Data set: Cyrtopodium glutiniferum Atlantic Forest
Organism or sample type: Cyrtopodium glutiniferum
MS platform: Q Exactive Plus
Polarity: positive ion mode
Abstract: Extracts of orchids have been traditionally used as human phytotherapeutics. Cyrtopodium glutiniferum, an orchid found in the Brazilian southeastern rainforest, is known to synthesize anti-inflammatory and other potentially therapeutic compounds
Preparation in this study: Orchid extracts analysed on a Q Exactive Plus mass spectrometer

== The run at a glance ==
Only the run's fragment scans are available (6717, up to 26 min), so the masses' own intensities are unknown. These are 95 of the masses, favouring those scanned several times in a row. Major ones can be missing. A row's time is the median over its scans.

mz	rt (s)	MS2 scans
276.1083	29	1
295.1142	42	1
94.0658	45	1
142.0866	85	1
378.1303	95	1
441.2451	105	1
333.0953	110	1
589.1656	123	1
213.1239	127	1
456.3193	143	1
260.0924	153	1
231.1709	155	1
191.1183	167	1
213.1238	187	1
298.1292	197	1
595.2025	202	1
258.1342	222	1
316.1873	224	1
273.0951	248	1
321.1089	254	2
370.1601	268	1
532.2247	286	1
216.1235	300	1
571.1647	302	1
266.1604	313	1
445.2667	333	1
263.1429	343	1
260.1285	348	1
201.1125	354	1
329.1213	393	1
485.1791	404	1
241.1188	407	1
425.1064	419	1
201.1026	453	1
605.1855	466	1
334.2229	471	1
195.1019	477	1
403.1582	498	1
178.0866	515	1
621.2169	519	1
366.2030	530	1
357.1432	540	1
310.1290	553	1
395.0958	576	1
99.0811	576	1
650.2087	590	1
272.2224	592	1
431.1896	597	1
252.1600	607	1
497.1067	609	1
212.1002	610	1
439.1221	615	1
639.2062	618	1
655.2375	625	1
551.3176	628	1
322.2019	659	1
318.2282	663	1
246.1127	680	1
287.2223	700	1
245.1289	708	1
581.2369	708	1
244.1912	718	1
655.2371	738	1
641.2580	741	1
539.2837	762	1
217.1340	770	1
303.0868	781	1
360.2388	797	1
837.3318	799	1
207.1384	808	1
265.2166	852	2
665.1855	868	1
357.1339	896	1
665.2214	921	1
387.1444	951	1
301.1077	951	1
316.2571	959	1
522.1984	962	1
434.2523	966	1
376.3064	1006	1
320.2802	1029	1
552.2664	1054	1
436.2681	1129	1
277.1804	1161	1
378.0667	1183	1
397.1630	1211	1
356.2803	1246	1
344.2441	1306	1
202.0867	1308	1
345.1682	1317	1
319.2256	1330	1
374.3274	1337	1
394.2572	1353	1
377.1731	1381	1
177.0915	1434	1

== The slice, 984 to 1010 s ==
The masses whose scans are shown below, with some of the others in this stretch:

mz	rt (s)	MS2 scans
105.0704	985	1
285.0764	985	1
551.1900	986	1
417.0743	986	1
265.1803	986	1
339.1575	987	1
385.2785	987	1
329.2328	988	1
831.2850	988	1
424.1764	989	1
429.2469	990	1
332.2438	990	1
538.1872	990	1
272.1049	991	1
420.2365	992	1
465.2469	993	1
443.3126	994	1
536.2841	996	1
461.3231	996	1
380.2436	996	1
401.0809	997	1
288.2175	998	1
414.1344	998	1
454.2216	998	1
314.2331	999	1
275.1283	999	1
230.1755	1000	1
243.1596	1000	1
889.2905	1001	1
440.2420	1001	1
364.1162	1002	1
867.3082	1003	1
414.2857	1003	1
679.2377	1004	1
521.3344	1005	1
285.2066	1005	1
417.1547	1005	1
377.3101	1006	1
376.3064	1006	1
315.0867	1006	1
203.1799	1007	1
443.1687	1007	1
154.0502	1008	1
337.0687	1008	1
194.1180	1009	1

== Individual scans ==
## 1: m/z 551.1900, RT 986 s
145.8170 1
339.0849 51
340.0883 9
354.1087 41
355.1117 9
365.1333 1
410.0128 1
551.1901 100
Ion C28H32NaO10+, likely [M+Na]+ of C28H32O10; structure open.
Ranked candidates for C28H32O10 [M+Na]+:
  COc1cc(C(O)C(CO)Oc2c(OC)cc(C=Cc3cc(OC)c(O)c(OC)c3)cc2OC)ccc1O (in silico): 0.14
  COc1ccc2c(c1)C(CO)C(c1cc(OC)c(OC(CO)C(O)c3ccc(O)c(OC)c3)c(OC)c1)O2: 0.09
  none of these: 0.77
Peaks:
  551.1901 = C28H32NaO10+ (precursor)
  354.1087 = C18H19NaO6+•
  339.0849 = C17H16NaO6+

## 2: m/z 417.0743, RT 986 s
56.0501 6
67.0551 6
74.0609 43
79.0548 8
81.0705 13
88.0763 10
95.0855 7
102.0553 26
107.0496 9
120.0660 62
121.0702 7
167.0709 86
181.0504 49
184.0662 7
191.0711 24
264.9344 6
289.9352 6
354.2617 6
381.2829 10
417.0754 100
Small ions: 120.0660 C4H10NO3+, 107.0496 C7H7O+, 102.0553 C4H8NO2+, 88.0763 C4H10NO+, 81.0705 C6H9+, 79.0548 C6H7+, 74.0609 C3H8NO+, 56.0501 C3H6N+.

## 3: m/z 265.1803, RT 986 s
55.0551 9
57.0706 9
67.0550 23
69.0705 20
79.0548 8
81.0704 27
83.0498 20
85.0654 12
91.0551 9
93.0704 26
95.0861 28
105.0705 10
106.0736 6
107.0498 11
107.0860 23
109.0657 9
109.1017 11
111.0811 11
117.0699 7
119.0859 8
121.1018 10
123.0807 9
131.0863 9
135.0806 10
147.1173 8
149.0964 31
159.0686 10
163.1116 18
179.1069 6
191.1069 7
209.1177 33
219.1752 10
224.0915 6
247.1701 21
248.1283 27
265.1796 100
Precursor loses H2O to 247.1701, CH2O2 to 219.1752, C4H8 to 209.1177. Small ions: 147.1173 C11H15+, 131.0863 C10H11+, 123.0807 C8H11O+, 121.1018 C9H13+, 119.0859 C9H11+, 111.0811 C7H11O+, 109.1017 C8H13+, 109.0657 C7H9O+, 107.0860 C8H11+, 107.0498 C7H7O+, 105.0705 C8H9+, 95.0861 C7H11+, 93.0704 C7H9+, 91.0551 C7H7+, 85.0654 C5H9O+, 83.0498 C5H7O+, 81.0704 C6H9+, 79.0548 C6H7+, 69.0705 C5H9+, 67.0550 C5H7+, 57.0706 C4H9+.

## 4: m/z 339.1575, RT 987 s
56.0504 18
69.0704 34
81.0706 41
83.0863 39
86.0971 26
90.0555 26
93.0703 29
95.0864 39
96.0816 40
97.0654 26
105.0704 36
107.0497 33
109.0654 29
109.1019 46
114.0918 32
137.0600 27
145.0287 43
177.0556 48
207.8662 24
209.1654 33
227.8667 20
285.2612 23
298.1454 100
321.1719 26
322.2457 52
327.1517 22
Small ions: 114.0918 C6H12NO+, 109.1019 C8H13+, 109.0654 C7H9O+, 107.0497 C7H7O+, 105.0704 C8H9+, 97.0654 C6H9O+, 96.0816 C6H10N+, 95.0864 C7H11+, 93.0703 C7H9+, 90.0555 C3H8NO2+, 86.0971 C5H12N+, 83.0863 C6H11+, 81.0706 C6H9+, 69.0704 C5H9+.

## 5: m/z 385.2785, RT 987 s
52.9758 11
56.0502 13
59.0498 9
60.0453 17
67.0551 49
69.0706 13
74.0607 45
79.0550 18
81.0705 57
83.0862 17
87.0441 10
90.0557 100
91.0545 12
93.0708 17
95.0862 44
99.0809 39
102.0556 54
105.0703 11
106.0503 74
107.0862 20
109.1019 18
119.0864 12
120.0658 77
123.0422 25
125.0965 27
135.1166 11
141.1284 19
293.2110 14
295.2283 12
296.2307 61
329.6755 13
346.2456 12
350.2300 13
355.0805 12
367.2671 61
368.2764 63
Ion formula probably C21H38NO5+. What was isolated is the M+1 isotope of that ion.

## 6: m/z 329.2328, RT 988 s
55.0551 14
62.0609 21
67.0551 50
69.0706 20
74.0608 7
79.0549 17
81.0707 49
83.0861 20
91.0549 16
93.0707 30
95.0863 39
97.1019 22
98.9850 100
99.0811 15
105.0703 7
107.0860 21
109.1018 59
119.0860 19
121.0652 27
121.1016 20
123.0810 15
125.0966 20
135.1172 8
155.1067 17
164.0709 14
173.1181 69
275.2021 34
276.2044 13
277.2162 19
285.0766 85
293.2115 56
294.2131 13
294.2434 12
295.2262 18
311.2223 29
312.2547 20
Composition C18H33O5+; not identified further.
Peaks:
  275.2021 = C18H27O2+ (3 H2O lost)
  173.1181 = C9H17O3+
  155.1067 = C9H15O2+
  135.1172 = C10H15+
  125.0966 = C8H13O+
  123.0810 = C8H11O+
  121.1016 = C9H13+
  121.0652 = C8H9O+
  119.0860 = C9H11+
  109.1018 = C8H13+
  107.0860 = C8H11+
  105.0703 = C8H9+
  99.0811 = C6H11O+
  97.1019 = C7H13+
  95.0863 = C7H11+
  93.0707 = C7H9+
  91.0549 = C7H7+
  83.0861 = C6H11+
  81.0707 = C6H9+
  79.0549 = C6H7+
  69.0706 = C5H9+
  67.0551 = C5H7+
  55.0551 = C4H7+

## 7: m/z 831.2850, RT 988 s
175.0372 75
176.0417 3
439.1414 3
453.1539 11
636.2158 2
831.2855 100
Ion C42H48NaO16+, likely [M+Na]+ of C42H48O16; structure open.
Ranked candidates for C42H48O16 [M+Na]+:
  COc1cc(C(=O)C(CO)Oc2c(OC)cc(C3OCC4C(c5cc(OC)c(OC(CO)C(O)c6ccc(O)c(OC)c6)c(OC)c5)OCC34)cc2OC)ccc1O (in silico): 0.07
  COc1cc(C(=O)C(CO)Oc2ccc(C(O)C(CO)Oc3c(OC)cc(C4OCC5C(c6cc(OC)c(O)c(OC)c6)OCC45)cc3OC)cc2OC)ccc1O (in silico): 0.03
  COc1cc(C(=O)C(CO)Oc2c(OC)cc(C3OCC4C(c5cc(OC)c(OC(CO)C(O)c6cccc(O)c6OC)c(OC)c5)OCC34)cc2OC)ccc1O (in silico): 0.03
  none of these: 0.87
Peaks:
  831.2855 = C42H48NaO16+ (precursor)
  453.1539 = C23H26NaO8+
  175.0372 = C8H8NaO3+

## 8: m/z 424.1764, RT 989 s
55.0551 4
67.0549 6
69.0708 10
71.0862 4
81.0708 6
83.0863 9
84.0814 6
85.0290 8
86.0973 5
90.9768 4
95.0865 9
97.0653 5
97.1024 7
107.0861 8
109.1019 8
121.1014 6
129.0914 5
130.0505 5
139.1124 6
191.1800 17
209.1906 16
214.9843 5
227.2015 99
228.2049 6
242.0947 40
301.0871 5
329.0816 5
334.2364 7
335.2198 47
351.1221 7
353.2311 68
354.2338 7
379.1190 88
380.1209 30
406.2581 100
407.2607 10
Precursor loses C2H7N to 379.1190. Small ions: 139.1124 C9H15O+, 130.0505 C5H8NO3+, 109.1019 C8H13+, 107.0861 C8H11+, 95.0865 C7H11+, 85.0290 C4H5O2+, 84.0814 C5H10N+, 83.0863 C6H11+, 81.0708 C6H9+, 67.0549 C5H7+.

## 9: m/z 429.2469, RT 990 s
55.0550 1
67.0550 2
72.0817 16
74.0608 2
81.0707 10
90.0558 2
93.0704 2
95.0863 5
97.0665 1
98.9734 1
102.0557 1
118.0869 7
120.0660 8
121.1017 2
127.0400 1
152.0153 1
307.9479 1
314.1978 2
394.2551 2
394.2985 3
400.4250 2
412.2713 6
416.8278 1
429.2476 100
Small ions: 127.0400 C6H7O3+, 121.1017 C9H13+, 120.0660 C4H10NO3+, 118.0869 C5H12NO2+, 102.0557 C4H8NO2+, 95.0863 C7H11+, 93.0704 C7H9+, 90.0558 C3H8NO2+, 81.0707 C6H9+, 74.0608 C3H8NO+, 67.0550 C5H7+, 55.0550 C4H7+.

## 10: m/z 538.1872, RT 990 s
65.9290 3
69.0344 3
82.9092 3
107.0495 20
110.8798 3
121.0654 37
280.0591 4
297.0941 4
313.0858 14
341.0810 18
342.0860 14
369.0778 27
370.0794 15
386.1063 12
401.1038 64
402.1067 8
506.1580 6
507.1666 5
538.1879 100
Small ions: 121.0654 C8H9O+, 107.0495 C7H7O+.

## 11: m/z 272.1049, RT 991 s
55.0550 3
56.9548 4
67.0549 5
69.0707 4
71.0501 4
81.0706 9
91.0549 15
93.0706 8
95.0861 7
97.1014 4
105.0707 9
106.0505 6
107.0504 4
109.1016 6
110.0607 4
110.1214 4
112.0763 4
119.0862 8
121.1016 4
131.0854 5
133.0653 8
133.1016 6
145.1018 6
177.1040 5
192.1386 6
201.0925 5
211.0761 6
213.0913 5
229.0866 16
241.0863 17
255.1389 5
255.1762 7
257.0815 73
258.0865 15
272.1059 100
Small ions: 145.1018 C11H13+, 133.1016 C10H13+, 133.0653 C9H9O+, 121.1016 C9H13+, 119.0862 C9H11+, 112.0763 C6H10NO+, 110.0607 C6H8NO+, 109.1016 C8H13+, 106.0505 C3H8NO3+, 105.0707 C8H9+, 97.1014 C7H13+, 95.0861 C7H11+, 93.0706 C7H9+, 91.0549 C7H7+, 81.0706 C6H9+, 69.0707 C5H9+, 67.0549 C5H7+.

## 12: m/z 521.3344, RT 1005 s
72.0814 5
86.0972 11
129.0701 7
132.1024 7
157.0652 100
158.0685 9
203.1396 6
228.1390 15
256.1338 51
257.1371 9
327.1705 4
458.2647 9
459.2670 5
Small ions: 132.1024 C6H14NO2+, 86.0972 C5H12N+, 72.0814 C4H10N+.

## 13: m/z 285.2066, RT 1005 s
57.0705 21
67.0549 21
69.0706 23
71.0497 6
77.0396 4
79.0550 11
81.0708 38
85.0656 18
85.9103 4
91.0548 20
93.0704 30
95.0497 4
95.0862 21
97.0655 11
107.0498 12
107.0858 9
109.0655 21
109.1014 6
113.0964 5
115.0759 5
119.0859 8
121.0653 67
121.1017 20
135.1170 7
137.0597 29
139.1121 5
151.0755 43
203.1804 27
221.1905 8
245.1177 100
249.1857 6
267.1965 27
Composition C16H29O4+; not identified further.
Peaks:
  267.1965 = C16H27O3+ (H2O lost)
  249.1857 = C16H25O2+ (2 H2O lost)
  221.1905 = C15H25O+ (CH2O2 + H2O lost)
  203.1804 = C15H23+
  151.0755 = C9H11O2+
  139.1121 = C9H15O+
  137.0597 = C8H9O2+
  135.1170 = C10H15+
  121.1017 = C9H13+
  121.0653 = C8H9O+
  119.0859 = C9H11+
  115.0759 = C6H11O2+
  113.0964 = C7H13O+
  109.1014 = C8H13+
  109.0655 = C7H9O+
  107.0858 = C8H11+
  107.0498 = C7H7O+
  97.0655 = C6H9O+
  95.0862 = C7H11+
  95.0497 = C6H7O+
  93.0704 = C7H9+
  91.0548 = C7H7+
  85.0656 = C5H9O+
  81.0708 = C6H9+
  79.0550 = C6H7+
  77.0396 = C6H5+
  71.0497 = C4H7O+
  69.0706 = C5H9+
  67.0549 = C5H7+
  57.0705 = C4H9+

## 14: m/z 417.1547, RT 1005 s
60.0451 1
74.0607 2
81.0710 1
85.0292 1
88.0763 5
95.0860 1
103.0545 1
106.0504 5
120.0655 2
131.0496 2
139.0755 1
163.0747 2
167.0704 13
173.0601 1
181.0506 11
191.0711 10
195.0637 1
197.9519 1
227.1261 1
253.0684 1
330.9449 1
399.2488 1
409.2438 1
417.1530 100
Small ions: 131.0496 C9H7O+, 106.0504 C3H8NO3+, 103.0545 C8H7+, 95.0860 C7H11+, 88.0763 C4H10NO+, 85.0292 C4H5O2+, 74.0607 C3H8NO+, 60.0451 C2H6NO+.

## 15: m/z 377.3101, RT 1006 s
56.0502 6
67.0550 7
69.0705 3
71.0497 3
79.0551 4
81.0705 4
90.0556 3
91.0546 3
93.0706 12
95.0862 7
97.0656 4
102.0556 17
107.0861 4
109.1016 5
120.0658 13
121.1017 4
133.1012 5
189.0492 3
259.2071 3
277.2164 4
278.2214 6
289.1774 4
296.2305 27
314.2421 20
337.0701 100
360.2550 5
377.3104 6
Composition C20H42NO5+; not identified further. What was isolated is the M+1 isotope of that ion.

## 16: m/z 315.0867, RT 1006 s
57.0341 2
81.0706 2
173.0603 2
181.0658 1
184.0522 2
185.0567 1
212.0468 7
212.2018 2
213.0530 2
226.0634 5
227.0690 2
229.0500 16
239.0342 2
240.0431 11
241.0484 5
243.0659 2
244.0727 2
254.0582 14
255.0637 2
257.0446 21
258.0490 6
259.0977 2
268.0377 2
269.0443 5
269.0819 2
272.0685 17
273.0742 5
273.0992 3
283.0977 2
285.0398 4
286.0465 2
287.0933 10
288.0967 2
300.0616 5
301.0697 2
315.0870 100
Ion C17H15O6+, likely [M+H]+ of C17H14O6; structure open.

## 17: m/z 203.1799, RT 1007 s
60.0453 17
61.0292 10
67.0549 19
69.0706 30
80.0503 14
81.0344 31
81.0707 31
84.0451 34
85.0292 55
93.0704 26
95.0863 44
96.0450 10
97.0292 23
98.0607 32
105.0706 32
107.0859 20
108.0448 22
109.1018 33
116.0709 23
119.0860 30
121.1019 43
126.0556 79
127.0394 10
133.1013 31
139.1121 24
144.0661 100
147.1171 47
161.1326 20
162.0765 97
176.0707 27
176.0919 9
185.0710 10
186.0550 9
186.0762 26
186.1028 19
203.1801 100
Composition C15H23+; not identified further. Much of the strong signal is not assigned to this ion.

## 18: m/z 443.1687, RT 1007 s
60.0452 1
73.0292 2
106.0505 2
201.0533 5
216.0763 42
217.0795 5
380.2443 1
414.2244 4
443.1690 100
[M+Na]+ of C22H28O8; a weak lead is C=CCc1cc(OC)c(OC(CO)C(O)c2cc(OC)c(O)c(OC)c2)c(OC)c1 or something close to it.
Ranked candidates for C22H28O8 [M+Na]+:
  C=CCc1cc(OC)c(OC(CO)C(O)c2cc(OC)c(O)c(OC)c2)c(OC)c1: 0.25
  none of these: 0.75
Peaks:
  443.1690 = C22H28NaO8+ (precursor)
  216.0763 = C11H13NaO3+•
  201.0533 = C10H10NaO3+
  73.0292 = C3H5O2+

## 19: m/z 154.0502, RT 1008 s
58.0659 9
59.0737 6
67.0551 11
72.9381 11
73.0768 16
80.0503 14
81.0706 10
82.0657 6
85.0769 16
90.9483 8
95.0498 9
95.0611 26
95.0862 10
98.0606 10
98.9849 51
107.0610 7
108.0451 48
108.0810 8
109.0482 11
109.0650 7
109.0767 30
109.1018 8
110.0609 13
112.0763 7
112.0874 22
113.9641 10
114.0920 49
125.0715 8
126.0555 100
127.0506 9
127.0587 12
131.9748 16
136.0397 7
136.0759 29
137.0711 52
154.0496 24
Ion C7H8NO3+, likely [M+H]+ of C7H7NO3; structure open. Much of the strong signal is not assigned to this ion.

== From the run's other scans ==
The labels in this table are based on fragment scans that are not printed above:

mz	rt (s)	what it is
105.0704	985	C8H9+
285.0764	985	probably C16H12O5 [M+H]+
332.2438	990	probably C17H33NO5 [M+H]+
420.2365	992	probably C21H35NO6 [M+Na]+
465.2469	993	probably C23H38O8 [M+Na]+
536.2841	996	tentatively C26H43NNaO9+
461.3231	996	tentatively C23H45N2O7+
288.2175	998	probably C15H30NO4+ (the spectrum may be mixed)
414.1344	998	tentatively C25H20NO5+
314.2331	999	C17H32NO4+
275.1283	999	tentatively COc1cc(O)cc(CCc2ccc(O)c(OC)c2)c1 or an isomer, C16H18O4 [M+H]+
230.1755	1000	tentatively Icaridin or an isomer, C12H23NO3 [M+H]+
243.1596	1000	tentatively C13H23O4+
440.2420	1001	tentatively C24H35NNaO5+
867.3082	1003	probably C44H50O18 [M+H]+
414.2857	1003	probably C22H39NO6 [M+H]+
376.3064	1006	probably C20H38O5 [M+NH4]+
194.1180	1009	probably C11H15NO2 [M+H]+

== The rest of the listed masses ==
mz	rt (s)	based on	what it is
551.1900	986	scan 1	probably C28H32O10 [M+Na]+
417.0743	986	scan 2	not assigned
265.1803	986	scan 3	not assigned
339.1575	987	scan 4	not assigned
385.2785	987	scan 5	perhaps an isotope peak of C21H38NO5+
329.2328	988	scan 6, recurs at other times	C18H33O5+ (perhaps background, or a peak's tail)
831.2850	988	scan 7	probably C42H48O16 [M+Na]+
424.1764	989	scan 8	not assigned
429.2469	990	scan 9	not assigned
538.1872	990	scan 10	not assigned
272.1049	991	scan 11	not assigned
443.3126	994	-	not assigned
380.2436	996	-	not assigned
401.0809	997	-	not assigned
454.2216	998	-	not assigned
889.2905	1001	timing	probably [M+Na]+ of the molecule that gives 867.3082 (C44H50O18)
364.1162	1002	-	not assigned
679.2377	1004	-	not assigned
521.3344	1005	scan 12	not assigned
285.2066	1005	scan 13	C16H29O4+
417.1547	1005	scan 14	not assigned
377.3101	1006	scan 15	perhaps an isotope peak of C20H42NO5+
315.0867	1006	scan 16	probably C17H14O6 [M+H]+
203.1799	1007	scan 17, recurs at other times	probably C15H23+ (the spectrum may be mixed) (perhaps background, or a peak's tail)
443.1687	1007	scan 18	tentatively C=CCc1cc(OC)c(OC(CO)C(O)c2cc(OC)c(O)c(OC)c2)c(OC)c1 or an isomer, C22H28O8 [M+Na]+
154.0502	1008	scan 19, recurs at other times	probably C7H7NO3 [M+H]+ (the spectrum may be mixed) (perhaps background, or a peak's tail)
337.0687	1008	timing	probably [M+Na]+ of the molecule that gives 315.0867 (C17H14O6)

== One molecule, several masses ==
- At 1003 s, 2 masses probably come from one molecule, C44H50O18: 867.3082 [M+H]+ and 889.2905 [M+Na]+.
- At 1006 s, 2 masses probably come from one molecule, C17H14O6: 315.0867 [M+H]+ and 337.0687 [M+Na]+.